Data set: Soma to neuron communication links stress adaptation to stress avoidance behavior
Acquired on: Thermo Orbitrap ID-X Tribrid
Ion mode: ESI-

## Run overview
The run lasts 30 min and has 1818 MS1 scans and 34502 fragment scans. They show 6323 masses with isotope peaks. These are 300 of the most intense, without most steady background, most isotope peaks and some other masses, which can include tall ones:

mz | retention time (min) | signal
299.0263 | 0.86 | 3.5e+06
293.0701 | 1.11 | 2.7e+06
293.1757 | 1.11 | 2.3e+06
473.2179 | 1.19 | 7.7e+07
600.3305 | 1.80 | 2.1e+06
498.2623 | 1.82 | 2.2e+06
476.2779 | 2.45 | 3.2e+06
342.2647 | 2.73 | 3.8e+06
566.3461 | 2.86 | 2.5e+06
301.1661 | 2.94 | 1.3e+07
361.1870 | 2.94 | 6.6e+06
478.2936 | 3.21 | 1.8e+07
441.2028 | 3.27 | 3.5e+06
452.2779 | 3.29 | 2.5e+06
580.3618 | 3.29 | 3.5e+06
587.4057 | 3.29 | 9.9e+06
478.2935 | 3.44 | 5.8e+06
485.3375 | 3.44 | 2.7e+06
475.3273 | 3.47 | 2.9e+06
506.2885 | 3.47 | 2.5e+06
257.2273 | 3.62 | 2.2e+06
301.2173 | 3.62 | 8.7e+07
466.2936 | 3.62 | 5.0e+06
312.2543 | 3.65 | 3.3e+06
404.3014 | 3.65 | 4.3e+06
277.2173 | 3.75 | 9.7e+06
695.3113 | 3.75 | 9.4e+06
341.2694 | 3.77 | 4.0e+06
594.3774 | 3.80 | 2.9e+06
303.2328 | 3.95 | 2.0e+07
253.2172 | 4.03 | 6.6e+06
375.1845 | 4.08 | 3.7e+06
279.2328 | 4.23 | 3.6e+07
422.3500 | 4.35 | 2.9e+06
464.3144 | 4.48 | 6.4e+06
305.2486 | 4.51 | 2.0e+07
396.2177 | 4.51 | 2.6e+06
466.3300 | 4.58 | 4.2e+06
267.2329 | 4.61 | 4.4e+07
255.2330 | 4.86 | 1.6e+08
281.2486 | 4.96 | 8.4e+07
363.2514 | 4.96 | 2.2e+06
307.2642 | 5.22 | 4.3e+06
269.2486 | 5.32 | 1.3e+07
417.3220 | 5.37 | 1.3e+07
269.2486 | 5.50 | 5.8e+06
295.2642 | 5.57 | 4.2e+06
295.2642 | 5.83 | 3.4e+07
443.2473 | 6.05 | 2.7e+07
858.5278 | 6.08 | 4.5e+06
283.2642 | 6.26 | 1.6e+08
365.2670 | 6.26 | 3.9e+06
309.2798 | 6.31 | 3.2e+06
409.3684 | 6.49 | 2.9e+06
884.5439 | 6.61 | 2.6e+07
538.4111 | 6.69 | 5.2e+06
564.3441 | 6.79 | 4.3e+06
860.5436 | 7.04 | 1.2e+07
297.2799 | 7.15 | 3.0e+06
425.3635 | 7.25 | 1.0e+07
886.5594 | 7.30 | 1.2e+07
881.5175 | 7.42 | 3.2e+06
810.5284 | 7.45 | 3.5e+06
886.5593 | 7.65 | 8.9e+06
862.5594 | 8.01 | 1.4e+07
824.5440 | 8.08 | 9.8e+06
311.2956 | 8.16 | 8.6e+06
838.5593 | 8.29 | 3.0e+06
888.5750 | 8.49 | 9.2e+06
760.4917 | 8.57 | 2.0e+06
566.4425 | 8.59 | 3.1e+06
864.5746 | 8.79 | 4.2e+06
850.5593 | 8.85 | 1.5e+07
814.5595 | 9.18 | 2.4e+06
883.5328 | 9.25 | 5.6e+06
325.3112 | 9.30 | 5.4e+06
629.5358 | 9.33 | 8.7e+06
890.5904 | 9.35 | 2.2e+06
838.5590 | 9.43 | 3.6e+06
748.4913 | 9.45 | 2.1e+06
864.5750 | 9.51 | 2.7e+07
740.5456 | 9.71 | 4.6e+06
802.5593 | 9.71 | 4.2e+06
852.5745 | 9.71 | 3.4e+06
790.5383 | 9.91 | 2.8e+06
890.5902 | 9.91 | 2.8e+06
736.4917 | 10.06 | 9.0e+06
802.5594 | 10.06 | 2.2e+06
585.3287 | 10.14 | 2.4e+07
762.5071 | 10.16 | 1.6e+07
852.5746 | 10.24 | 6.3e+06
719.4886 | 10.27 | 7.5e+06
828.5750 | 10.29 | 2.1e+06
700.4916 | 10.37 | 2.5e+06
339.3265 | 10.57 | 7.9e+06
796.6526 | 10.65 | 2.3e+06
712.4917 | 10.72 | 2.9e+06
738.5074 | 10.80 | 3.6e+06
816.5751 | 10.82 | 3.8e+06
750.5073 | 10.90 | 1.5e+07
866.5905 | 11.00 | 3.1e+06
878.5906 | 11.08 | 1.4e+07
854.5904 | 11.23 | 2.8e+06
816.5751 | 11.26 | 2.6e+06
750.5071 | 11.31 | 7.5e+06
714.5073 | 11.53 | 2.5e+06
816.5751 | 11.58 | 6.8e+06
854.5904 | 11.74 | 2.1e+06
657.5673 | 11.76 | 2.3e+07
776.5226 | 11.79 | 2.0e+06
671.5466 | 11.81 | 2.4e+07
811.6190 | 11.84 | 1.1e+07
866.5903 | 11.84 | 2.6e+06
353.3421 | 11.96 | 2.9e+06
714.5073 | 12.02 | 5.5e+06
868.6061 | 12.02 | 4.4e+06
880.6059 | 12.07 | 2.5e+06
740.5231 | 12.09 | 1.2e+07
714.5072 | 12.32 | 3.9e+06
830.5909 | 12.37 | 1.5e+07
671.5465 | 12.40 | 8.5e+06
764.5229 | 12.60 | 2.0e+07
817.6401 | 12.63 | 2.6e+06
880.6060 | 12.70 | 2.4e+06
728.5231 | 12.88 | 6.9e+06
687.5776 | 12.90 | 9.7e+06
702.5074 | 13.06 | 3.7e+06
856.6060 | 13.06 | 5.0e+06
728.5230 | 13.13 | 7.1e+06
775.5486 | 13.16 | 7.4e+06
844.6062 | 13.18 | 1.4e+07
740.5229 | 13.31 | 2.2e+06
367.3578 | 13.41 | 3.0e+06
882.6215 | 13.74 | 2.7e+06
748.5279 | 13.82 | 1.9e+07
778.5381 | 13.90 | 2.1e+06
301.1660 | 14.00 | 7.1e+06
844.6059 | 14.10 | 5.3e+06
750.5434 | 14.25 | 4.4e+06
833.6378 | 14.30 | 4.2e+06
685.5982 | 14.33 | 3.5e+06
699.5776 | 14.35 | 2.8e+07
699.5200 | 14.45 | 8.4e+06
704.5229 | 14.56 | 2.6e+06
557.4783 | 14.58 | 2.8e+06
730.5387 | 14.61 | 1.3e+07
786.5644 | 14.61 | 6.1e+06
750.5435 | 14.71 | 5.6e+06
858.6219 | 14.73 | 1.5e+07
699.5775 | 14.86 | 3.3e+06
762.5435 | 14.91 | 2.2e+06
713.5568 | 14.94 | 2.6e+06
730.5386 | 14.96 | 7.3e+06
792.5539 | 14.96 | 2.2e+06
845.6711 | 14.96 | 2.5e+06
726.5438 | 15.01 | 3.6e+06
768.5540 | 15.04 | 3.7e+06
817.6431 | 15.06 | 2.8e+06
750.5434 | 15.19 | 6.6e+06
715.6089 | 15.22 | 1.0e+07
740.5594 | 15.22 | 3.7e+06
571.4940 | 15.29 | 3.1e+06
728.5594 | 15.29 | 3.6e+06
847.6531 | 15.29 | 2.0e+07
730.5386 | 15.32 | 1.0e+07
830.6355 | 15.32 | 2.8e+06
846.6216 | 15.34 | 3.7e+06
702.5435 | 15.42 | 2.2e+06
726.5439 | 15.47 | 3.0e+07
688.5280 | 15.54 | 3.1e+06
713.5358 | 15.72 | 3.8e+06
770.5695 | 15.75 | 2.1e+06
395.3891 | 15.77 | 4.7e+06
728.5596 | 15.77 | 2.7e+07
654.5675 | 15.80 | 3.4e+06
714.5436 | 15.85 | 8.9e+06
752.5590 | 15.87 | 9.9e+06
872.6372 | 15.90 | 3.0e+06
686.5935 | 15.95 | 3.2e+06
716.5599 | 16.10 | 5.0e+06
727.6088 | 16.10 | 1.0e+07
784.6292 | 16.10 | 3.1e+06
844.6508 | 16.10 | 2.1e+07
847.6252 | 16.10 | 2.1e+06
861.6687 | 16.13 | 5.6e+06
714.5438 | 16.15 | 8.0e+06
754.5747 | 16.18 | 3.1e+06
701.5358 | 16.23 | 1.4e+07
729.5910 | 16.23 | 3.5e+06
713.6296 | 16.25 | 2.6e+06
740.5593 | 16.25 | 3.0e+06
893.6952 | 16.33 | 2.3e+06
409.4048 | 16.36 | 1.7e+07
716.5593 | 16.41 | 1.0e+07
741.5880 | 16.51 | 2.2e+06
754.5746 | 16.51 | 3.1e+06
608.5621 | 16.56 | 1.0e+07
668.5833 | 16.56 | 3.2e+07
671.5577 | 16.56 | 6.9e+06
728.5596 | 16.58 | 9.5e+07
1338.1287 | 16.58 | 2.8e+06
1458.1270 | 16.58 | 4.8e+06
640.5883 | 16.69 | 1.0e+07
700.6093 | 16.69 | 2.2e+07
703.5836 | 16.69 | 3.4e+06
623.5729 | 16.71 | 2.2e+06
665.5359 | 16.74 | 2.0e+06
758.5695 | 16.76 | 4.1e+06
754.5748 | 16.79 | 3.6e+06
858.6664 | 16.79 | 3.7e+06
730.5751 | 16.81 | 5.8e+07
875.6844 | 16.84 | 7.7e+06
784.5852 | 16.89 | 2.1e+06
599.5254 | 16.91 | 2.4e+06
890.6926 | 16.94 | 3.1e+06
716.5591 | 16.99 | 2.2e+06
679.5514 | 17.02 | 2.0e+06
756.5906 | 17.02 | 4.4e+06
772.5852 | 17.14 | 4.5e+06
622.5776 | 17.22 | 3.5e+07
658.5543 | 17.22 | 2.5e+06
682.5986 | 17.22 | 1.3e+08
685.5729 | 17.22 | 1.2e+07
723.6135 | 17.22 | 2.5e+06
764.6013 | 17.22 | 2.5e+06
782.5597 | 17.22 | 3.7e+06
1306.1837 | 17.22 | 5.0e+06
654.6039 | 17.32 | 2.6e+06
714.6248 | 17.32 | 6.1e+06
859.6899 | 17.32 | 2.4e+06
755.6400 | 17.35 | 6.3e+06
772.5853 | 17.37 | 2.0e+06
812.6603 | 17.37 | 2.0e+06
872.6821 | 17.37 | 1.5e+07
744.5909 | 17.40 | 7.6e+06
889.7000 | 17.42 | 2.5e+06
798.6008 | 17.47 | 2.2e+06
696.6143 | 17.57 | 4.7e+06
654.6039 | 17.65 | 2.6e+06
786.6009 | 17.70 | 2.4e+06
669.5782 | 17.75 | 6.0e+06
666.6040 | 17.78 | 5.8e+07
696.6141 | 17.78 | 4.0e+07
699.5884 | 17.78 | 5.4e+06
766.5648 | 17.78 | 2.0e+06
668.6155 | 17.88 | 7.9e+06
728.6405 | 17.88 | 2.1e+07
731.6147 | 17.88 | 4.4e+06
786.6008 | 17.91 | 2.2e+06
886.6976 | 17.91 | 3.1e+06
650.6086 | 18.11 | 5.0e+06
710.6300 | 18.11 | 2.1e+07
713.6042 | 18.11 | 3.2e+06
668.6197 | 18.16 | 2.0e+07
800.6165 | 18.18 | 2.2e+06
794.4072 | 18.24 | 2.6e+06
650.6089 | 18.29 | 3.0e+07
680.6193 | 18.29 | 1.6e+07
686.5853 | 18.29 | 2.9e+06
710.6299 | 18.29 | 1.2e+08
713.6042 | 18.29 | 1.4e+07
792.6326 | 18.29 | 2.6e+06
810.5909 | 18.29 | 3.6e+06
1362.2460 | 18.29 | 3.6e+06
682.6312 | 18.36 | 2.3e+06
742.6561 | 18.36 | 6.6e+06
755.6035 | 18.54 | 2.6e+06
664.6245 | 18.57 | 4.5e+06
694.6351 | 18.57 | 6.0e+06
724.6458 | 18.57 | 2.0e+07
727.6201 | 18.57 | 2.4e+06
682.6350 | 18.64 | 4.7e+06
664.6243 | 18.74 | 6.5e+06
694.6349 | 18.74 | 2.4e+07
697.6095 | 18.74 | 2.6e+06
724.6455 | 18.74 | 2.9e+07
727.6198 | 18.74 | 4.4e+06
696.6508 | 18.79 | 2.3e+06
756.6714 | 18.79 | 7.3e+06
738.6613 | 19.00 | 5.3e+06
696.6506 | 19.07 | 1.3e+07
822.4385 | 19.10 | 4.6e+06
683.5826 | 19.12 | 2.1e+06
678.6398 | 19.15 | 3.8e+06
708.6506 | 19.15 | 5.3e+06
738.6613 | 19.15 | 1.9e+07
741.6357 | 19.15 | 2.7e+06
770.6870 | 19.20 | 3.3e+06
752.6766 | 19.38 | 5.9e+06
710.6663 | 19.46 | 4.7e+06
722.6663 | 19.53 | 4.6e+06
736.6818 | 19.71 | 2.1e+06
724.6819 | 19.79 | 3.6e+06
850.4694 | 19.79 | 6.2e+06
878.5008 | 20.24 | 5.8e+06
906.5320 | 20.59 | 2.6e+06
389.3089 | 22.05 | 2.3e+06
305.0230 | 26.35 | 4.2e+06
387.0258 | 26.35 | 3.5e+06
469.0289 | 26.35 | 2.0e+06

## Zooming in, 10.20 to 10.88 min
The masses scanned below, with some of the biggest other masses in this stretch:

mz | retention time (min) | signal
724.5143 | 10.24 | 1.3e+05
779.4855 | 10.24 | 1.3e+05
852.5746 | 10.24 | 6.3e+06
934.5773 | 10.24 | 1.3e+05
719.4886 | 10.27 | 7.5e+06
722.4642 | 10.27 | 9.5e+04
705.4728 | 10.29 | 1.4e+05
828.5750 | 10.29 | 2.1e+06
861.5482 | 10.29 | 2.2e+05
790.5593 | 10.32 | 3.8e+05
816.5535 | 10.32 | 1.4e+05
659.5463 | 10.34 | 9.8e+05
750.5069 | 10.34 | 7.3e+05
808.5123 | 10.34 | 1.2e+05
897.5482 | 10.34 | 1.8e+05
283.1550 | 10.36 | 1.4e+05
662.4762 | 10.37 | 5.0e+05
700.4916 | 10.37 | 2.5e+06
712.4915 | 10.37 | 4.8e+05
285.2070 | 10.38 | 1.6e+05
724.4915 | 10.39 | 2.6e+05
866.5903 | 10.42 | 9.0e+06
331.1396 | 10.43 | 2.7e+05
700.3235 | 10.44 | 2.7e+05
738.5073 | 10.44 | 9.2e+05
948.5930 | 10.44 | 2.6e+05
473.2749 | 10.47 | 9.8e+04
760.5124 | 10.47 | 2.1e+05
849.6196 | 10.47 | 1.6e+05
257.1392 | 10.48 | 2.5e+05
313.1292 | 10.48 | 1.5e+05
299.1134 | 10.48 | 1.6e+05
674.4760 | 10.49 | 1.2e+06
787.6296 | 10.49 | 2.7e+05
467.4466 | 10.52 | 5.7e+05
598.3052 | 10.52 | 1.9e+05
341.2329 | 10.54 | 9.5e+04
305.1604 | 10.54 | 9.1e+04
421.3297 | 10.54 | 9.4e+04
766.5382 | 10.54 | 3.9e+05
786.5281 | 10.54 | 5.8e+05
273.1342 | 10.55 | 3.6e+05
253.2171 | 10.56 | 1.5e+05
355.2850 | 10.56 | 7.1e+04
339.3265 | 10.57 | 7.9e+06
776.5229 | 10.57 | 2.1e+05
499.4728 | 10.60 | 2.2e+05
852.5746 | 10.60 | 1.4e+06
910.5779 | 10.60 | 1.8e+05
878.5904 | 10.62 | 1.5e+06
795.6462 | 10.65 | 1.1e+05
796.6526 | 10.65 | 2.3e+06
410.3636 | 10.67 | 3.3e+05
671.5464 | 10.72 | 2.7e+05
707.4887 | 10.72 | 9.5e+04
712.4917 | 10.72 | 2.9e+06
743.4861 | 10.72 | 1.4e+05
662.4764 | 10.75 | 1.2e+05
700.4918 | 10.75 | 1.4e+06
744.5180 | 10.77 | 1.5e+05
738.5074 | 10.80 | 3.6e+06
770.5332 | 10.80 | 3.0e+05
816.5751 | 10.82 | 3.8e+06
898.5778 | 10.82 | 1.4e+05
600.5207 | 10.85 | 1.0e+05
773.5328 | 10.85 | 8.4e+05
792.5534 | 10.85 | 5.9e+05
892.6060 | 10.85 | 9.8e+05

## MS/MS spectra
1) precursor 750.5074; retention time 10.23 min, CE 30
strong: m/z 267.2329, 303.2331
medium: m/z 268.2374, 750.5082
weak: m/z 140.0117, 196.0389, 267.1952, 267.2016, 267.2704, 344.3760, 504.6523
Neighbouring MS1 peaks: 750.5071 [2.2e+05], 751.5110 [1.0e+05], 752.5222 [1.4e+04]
PE 17:1_20:4, C42H74NO8P, [M-H]-; phosphatidylethanolamine by its class-specific fragments. Chain lengths come from the fragments; sn-positions and double-bond positions are open.
Peak formulas, by exact mass:
- 140.0117 = C2H7NO4P-
- 267.2329 = C17H31O2-
- 303.2331 = C20H31O2-
- 750.5082 = precursor

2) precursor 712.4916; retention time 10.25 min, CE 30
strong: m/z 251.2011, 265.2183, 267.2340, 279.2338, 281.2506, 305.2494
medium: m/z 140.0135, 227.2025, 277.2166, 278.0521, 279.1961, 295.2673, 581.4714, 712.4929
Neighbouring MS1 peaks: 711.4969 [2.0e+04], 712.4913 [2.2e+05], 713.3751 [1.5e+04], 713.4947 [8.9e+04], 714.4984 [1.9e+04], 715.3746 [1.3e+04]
C39H71NO8P-; most likely C39H72NO8P as [M-H]-. No structure assigned.
Peak formulas, by exact mass:
- 227.2025 = C14H27O2-
- 251.2011 = C16H27O2-
- 265.2183 = C17H29O2-
- 277.2166 = C18H29O2-
- 279.1961 = C17H27O3-
- 279.2338 = C18H31O2-
- 305.2494 = C20H33O2-
- 581.4714 = C35H66O4P- (C4H5NO4 lost)
- 712.4929 = precursor

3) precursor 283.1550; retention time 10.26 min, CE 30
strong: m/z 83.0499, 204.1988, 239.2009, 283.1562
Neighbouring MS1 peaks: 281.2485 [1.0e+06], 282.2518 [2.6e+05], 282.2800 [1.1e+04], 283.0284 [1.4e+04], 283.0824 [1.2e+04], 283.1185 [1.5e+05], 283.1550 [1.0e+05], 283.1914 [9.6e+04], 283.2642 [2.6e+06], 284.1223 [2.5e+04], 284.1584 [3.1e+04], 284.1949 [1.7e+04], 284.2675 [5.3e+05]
Ion formula C15H23O5-; adduct and structure open.
Peak formulas, by exact mass:
- 83.0499 = C5H7O-
- 283.1562 = precursor

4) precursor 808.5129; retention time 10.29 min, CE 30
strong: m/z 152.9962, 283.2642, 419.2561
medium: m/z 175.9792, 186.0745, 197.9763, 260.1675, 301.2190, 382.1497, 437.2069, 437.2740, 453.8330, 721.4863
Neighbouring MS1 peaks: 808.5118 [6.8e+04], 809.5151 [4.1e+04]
Ion formula C44H75NO10P-; adduct and structure open. Class: Glycerophospholipids.
Peak formulas, by exact mass:
- 152.9962 = C3H6O5P-
- 283.2642 = C18H35O2-
- 419.2561 = C21H40O6P-

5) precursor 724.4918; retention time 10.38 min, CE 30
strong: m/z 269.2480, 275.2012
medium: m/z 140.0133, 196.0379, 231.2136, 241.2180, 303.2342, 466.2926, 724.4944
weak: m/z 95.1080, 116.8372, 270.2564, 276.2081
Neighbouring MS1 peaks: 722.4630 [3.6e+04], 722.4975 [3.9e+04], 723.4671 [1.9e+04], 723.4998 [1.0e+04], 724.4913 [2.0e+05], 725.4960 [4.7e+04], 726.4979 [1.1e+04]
The fragments point to phosphatidylethanolamine: PE 17:0_18:4, C40H72NO8P, [M-H]-.
Peak formulas, by exact mass:
- 196.0379 = C5H11NO5P-
- 241.2180 = C15H29O2-
- 269.2480 = C17H33O2-
- 275.2012 = C18H27O2-
- 466.2926 = C22H45NO7P-
- 724.4944 = precursor

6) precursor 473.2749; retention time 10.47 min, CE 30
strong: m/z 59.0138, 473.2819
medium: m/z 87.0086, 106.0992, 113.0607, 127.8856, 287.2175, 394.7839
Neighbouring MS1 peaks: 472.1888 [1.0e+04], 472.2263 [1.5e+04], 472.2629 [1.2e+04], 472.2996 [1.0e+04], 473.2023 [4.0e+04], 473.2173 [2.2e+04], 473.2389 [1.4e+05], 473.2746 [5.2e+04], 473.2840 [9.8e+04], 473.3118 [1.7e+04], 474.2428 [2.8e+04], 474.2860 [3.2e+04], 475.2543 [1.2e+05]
Ranked ion formulas (unconfirmed): C24H41O9- 0.60. Assuming C24H41O9-: fragments: 113.0607 C6H9O2-, 87.0086 C3H3O3-, 59.0138 C2H3O2-. The spectrum may be mixed.

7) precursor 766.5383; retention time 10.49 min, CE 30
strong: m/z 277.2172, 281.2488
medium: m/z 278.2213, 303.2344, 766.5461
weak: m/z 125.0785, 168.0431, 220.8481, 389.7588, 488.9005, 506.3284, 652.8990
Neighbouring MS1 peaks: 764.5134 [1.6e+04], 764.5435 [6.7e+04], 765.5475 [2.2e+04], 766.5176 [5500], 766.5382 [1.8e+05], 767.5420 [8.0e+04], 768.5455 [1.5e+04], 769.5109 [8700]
C43H77NO8P-; most likely C43H78NO8P as [M-H]-. No structure assigned. Class: Glycerophospholipids.
Structure candidates for C43H78NO8P [M-H]-, most likely first:
- CCC=CCC=CCC=CCCCCCCCC(=O)OCC(COP(=O)(O)OCCN(C)C)OC(=O)CCCCCCCCCC=CCCCCCC (0.18)
- none of these (0.82)
Peak formulas, by exact mass:
- 168.0431 = C4H11NO4P-
- 277.2172 = C18H29O2-
- 281.2488 = C18H33O2-
- 766.5461 = precursor

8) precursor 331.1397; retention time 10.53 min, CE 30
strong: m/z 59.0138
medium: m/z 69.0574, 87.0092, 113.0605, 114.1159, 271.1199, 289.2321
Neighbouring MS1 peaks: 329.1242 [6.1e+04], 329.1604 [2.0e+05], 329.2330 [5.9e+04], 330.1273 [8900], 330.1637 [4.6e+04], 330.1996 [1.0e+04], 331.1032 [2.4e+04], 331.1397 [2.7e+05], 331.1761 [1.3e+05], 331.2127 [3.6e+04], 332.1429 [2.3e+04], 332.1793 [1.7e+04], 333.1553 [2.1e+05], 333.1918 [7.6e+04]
Ion formula C15H23O8-; adduct and structure open.
Peak formulas, by exact mass:
- 59.0138 = C2H3O2-
- 87.0092 = C3H3O3-
- 113.0605 = C6H9O2-

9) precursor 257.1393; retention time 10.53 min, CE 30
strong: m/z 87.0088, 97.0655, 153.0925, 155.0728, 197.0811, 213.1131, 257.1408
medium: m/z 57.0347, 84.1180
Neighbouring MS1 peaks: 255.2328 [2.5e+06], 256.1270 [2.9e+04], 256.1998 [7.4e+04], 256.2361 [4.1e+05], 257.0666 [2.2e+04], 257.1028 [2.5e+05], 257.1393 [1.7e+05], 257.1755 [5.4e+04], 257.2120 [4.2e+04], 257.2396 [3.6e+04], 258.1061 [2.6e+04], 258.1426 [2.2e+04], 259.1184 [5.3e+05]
Ion formula C13H21O5-; adduct and structure open.
Peak formulas, by exact mass:
- 57.0347 = C3H5O-
- 87.0088 = C3H3O3- (C10H18O2 lost)
- 97.0655 = C6H9O- (C7H12O4 lost)
- 153.0925 = C9H13O2- (C4H8O3 lost)
- 197.0811 = C10H13O4- (C3H8O lost)
- 213.1131 = C11H17O4- (C2H4O lost)
- 257.1408 = precursor

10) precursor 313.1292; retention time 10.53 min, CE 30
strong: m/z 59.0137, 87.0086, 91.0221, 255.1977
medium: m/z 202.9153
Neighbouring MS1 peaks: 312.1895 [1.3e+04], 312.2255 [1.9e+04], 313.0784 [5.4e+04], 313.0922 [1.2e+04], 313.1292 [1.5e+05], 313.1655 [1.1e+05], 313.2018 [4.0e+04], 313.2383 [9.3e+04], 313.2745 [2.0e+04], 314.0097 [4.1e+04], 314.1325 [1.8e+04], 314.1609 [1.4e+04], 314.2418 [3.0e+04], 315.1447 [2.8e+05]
Ion formula C15H21O7-; adduct and structure open. This ion alone may not settle the call.
Peak formulas, by exact mass:
- 59.0137 = C2H3O2-
- 87.0086 = C3H3O3-

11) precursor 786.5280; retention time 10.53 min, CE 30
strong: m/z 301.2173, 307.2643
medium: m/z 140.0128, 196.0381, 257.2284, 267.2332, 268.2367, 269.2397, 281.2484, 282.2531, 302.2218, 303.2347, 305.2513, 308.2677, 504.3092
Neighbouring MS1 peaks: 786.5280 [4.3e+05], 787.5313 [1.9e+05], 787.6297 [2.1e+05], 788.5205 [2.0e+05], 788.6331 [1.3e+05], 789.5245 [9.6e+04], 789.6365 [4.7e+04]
Ion formula C42H77NO10P-; adduct and structure open. Class: Glycerophospholipids.
Peak formulas, by exact mass:
- 196.0381 = C5H11NO5P-
- 257.2284 = C19H29-
- 267.2332 = C17H31O2-
- 281.2484 = C18H33O2-
- 301.2173 = C20H29O2-
- 307.2643 = C20H35O2-
- 504.3092 = C25H47NO7P-

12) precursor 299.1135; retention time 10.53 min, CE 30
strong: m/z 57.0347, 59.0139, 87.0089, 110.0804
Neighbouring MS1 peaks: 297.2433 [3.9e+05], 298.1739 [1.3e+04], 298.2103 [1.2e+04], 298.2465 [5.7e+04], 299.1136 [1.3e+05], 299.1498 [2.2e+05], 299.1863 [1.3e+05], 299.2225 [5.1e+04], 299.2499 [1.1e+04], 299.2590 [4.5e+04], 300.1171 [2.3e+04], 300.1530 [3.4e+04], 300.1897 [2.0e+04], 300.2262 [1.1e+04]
Ion formula C14H19O7-; adduct and structure open.
Peak formulas, by exact mass:
- 57.0347 = C3H5O-
- 59.0139 = C2H3O2-
- 87.0089 = C3H3O3-

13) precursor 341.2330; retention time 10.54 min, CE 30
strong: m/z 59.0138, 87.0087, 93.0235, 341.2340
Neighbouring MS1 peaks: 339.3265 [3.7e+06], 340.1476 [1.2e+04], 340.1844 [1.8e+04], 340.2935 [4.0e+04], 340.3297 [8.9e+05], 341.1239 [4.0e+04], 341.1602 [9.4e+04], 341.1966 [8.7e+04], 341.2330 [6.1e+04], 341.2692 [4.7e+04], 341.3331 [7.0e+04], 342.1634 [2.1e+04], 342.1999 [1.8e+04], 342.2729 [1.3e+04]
Ion formula C19H33O5-; adduct and structure open.
Peak formulas, by exact mass:
- 59.0138 = C2H3O2-
- 87.0087 = C3H3O3-
- 341.2340 = precursor

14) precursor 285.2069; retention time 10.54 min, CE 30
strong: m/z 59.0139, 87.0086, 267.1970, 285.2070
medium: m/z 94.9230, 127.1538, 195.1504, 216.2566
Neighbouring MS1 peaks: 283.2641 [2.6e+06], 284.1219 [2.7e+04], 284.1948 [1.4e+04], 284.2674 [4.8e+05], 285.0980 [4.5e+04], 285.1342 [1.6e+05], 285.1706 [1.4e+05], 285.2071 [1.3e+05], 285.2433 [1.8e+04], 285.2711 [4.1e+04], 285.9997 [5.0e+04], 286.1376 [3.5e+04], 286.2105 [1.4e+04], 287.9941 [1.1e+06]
Ion formula C16H29O4-; adduct and structure open.
Peak formulas, by exact mass:
- 59.0139 = C2H3O2-
- 87.0086 = C3H3O3- (C13H26O lost)
- 267.1970 = C16H27O3- (H2O lost)
- 285.2070 = precursor

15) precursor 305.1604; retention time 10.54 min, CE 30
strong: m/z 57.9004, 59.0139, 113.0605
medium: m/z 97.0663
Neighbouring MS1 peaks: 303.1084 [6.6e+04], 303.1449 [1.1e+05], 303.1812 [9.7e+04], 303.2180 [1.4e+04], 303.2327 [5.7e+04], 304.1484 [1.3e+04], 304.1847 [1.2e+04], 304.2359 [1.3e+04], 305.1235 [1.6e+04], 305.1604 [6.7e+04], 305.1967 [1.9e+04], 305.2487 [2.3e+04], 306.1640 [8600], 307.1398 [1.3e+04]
Ion formula C14H25O7-; adduct and structure open.
Peak formulas, by exact mass:
- 59.0139 = C2H3O2-
- 97.0663 = C6H9O-
- 113.0605 = C6H9O2- (C8H16O5 lost)

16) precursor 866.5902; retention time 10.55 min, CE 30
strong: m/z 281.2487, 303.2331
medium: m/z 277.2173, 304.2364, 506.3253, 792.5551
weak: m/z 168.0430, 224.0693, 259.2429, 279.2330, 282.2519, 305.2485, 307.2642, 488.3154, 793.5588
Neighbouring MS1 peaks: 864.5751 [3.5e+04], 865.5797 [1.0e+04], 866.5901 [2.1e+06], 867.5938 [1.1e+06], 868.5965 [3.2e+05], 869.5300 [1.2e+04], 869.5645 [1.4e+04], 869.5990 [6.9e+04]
phosphatidylcholine; PC 18:1_20:4; C46H82NO8P; [M+CH3COO]-. Chain lengths come from the fragments; sn-positions and double-bond positions are open.
Peak formulas, by exact mass:
- 168.0430 = C4H11NO4P-
- 277.2173 = C18H29O2-
- 281.2487 = C18H33O2-
- 303.2331 = C20H31O2-
- 506.3253 = C25H49NO7P-
- 792.5551 = C45H79NO8P- (C3H6O2 lost)

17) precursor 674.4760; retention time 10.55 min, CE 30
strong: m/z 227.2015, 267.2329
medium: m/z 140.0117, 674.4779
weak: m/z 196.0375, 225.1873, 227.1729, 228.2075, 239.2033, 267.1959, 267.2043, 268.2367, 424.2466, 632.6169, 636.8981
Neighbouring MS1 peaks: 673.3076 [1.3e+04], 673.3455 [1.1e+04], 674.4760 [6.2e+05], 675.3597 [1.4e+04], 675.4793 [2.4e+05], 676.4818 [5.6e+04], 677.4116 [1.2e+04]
Fragments are those of a phosphatidylethanolamine. Mass fits PE 14:0_17:1, C36H70NO8P, as [M-H]-.
Peak formulas, by exact mass:
- 140.0117 = C2H7NO4P-
- 227.2015 = C14H27O2-
- 267.2329 = C17H31O2-
- 674.4779 = precursor

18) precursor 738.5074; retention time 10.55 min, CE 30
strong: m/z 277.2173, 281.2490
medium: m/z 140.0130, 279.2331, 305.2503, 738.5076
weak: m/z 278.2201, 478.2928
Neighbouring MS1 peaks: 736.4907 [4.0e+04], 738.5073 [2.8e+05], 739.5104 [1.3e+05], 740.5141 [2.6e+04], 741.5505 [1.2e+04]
Lipid: PE 36:4 (C41H74NO8P, [M-H]-).
Peak formulas, by exact mass:
- 277.2173 = C18H29O2-
- 279.2331 = C18H31O2-
- 281.2490 = C18H33O2-
- 478.2928 = C23H45NO7P-
- 738.5076 = precursor

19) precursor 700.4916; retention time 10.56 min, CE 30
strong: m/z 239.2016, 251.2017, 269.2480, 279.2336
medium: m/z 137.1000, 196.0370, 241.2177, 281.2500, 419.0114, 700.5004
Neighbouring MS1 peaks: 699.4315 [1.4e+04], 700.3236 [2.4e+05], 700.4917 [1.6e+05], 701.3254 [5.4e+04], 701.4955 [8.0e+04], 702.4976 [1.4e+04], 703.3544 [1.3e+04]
C38H71NO8P-; most likely C38H72NO8P as [M-H]-. No structure assigned. Class: Glycerophospholipids.
Peak formulas, by exact mass:
- 239.2016 = C15H27O2-
- 241.2177 = C15H29O2-
- 251.2017 = C16H27O2-
- 269.2480 = C17H33O2-
- 279.2336 = C18H31O2-
- 700.5004 = precursor

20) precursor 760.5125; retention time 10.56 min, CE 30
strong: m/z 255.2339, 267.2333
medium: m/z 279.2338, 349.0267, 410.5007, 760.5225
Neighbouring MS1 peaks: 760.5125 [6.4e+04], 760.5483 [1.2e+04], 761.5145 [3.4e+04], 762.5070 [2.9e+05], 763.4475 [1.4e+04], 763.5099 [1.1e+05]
Ion formula C40H75NO10P-; adduct and structure open. Class: Glycerophospholipids.
Peak formulas, by exact mass:
- 255.2339 = C16H31O2-
- 267.2333 = C17H31O2-
- 279.2338 = C18H31O2-
- 760.5225 = precursor

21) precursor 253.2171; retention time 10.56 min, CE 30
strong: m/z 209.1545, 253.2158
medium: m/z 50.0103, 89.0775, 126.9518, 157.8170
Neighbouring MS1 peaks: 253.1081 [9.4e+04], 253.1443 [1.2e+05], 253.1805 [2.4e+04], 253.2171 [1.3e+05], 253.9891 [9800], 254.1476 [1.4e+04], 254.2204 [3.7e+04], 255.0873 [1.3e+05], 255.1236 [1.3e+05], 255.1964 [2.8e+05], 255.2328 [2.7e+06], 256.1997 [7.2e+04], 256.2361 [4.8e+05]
Ion formula C16H29O2-; adduct and structure open. May be an in-source fragment.
Peak formulas, by exact mass:
- 209.1545 = C13H21O2- (C3H8 lost)
- 253.2158 = precursor

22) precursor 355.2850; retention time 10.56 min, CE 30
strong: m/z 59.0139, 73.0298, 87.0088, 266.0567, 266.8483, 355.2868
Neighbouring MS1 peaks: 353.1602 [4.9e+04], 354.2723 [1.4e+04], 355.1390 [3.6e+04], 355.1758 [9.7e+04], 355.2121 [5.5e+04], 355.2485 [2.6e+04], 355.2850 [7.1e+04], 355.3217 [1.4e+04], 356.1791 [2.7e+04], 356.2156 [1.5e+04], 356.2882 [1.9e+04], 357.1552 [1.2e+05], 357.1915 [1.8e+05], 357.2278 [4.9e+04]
Ion formula C21H39O4-; adduct and structure open.
Peak formulas, by exact mass:
- 59.0139 = C2H3O2-
- 73.0298 = C3H5O2-
- 87.0088 = C3H3O3-
- 355.2868 = precursor

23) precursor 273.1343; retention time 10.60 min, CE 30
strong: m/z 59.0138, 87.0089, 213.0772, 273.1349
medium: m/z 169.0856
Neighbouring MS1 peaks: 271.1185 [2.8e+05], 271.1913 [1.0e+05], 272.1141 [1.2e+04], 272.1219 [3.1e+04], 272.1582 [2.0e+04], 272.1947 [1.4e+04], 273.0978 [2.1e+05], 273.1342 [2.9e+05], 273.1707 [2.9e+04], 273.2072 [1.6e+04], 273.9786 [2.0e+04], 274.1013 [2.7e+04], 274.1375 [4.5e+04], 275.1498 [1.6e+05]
Ion formula C13H21O6-; adduct and structure open.
Peak formulas, by exact mass:
- 59.0138 = C2H3O2-
- 87.0089 = C3H3O3- (C10H18O3 lost)
- 213.0772 = C10H13O5- (C3H8O lost)
- 273.1349 = precursor

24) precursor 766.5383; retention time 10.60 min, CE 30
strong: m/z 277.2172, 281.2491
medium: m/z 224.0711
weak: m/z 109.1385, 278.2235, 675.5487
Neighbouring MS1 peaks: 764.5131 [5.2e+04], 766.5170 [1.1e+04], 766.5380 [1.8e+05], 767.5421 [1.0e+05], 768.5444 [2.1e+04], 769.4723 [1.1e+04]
C43H77NO8P-; most likely C43H78NO8P as [M-H]-. No structure assigned. Class: Glycerophospholipids.
Structure candidates for C43H78NO8P [M-H]-, most likely first:
- CCC=CCC=CCC=CCCCCCCCC(=O)OCC(COP(=O)(O)OCCN(C)C)OC(=O)CCCCCCCCCC=CCCCCCC (0.18)
- none of these (0.82)
Peak formulas, by exact mass:
- 224.0711 = C14H10NO2-
- 277.2172 = C18H29O2-
- 281.2491 = C18H33O2-
- 675.5487 = C42H76O4P- (CHNO4 lost)

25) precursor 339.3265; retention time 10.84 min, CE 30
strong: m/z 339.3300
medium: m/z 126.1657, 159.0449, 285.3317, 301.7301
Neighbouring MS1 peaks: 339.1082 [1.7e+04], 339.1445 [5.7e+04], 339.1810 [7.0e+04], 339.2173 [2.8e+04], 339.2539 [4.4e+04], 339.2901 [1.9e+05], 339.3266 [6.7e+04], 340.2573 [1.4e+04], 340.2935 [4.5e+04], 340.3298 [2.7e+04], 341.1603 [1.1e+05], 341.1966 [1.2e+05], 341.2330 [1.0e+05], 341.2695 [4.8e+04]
Tentative composition C22H43O2-. This scan alone may not settle the call. The spectrum may be mixed.

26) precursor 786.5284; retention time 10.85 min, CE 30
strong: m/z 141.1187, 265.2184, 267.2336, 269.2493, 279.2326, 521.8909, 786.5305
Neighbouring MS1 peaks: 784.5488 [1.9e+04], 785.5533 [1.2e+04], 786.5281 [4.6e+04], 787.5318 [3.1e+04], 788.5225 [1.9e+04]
Tentative composition C42H77NO10P-.
Peak formulas, by exact mass:
- 267.2336 = C17H31O2-
- 269.2493 = C17H33O2-
- 279.2326 = C18H31O2-
- 786.5305 = precursor

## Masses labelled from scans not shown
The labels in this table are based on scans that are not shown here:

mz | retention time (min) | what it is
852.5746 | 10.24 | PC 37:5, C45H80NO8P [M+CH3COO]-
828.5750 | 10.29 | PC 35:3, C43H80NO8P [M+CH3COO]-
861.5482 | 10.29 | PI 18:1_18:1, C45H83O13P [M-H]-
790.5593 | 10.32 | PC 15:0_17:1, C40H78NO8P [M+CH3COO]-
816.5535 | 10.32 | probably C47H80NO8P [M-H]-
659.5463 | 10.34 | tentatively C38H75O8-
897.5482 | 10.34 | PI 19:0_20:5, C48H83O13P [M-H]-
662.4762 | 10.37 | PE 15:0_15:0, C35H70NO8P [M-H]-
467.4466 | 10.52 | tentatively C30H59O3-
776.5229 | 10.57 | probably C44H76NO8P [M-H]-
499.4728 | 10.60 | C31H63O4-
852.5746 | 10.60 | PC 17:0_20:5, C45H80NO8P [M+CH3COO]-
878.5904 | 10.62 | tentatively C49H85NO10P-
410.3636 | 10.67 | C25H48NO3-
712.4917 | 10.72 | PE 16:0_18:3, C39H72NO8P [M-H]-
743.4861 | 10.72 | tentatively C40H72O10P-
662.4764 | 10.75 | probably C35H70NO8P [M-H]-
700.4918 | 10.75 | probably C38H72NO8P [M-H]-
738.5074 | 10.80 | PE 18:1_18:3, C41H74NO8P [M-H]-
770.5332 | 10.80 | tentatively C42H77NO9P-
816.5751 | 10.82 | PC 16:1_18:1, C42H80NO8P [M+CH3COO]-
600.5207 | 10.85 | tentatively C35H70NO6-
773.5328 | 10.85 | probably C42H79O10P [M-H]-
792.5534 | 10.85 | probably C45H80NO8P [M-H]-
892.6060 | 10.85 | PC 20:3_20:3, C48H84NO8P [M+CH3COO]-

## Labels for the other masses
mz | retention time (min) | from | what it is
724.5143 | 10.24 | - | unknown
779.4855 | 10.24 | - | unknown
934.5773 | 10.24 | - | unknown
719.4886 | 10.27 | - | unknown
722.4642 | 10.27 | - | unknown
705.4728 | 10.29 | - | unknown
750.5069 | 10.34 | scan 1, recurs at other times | PE 17:1_20:4, C42H74NO8P [M-H]- (perhaps background, or a peak's tail)
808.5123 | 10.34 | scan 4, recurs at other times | C44H75NO10P- (perhaps background, or a peak's tail)
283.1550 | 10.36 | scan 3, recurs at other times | C15H23O5- (perhaps background, or a peak's tail)
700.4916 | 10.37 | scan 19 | probably C38H72NO8P [M-H]-
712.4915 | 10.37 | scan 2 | probably C39H72NO8P [M-H]-
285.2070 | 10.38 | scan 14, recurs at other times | C16H29O4- (perhaps background, or a peak's tail)
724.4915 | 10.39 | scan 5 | PE 17:0_18:4, C40H72NO8P [M-H]-
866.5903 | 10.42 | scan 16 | PC 18:1_20:4, C46H82NO8P [M+CH3COO]-
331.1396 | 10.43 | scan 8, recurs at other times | C15H23O8- (perhaps background, or a peak's tail)
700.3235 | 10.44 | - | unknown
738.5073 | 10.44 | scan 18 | PE 36:4, C41H74NO8P [M-H]-
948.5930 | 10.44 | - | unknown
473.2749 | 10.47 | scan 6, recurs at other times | unknown (perhaps background, or a peak's tail)
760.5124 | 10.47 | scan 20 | C40H75NO10P-
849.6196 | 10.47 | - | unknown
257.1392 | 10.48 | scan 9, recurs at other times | C13H21O5- (perhaps background, or a peak's tail)
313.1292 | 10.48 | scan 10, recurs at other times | probably C15H21O7- (perhaps background, or a peak's tail)
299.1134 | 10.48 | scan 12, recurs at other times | C14H19O7- (perhaps background, or a peak's tail)
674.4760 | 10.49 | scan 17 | PE 14:0_17:1, C36H70NO8P [M-H]-
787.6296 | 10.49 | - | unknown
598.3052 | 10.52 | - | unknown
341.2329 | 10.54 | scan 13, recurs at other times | C19H33O5- (perhaps background, or a peak's tail)
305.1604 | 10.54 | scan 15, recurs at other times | C14H25O7- (perhaps background, or a peak's tail)
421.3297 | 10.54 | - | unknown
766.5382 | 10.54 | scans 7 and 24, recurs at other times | probably C43H78NO8P [M-H]- (perhaps background, or a peak's tail)
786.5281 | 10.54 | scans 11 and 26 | C42H77NO10P-
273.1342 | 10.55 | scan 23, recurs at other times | C13H21O6- (perhaps background, or a peak's tail)
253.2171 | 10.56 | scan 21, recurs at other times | C16H29O2- (perhaps background, or a peak's tail)
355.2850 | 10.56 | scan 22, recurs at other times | C21H39O4- (perhaps background, or a peak's tail)
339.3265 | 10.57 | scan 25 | tentatively C22H43O2- (the spectrum may be mixed)
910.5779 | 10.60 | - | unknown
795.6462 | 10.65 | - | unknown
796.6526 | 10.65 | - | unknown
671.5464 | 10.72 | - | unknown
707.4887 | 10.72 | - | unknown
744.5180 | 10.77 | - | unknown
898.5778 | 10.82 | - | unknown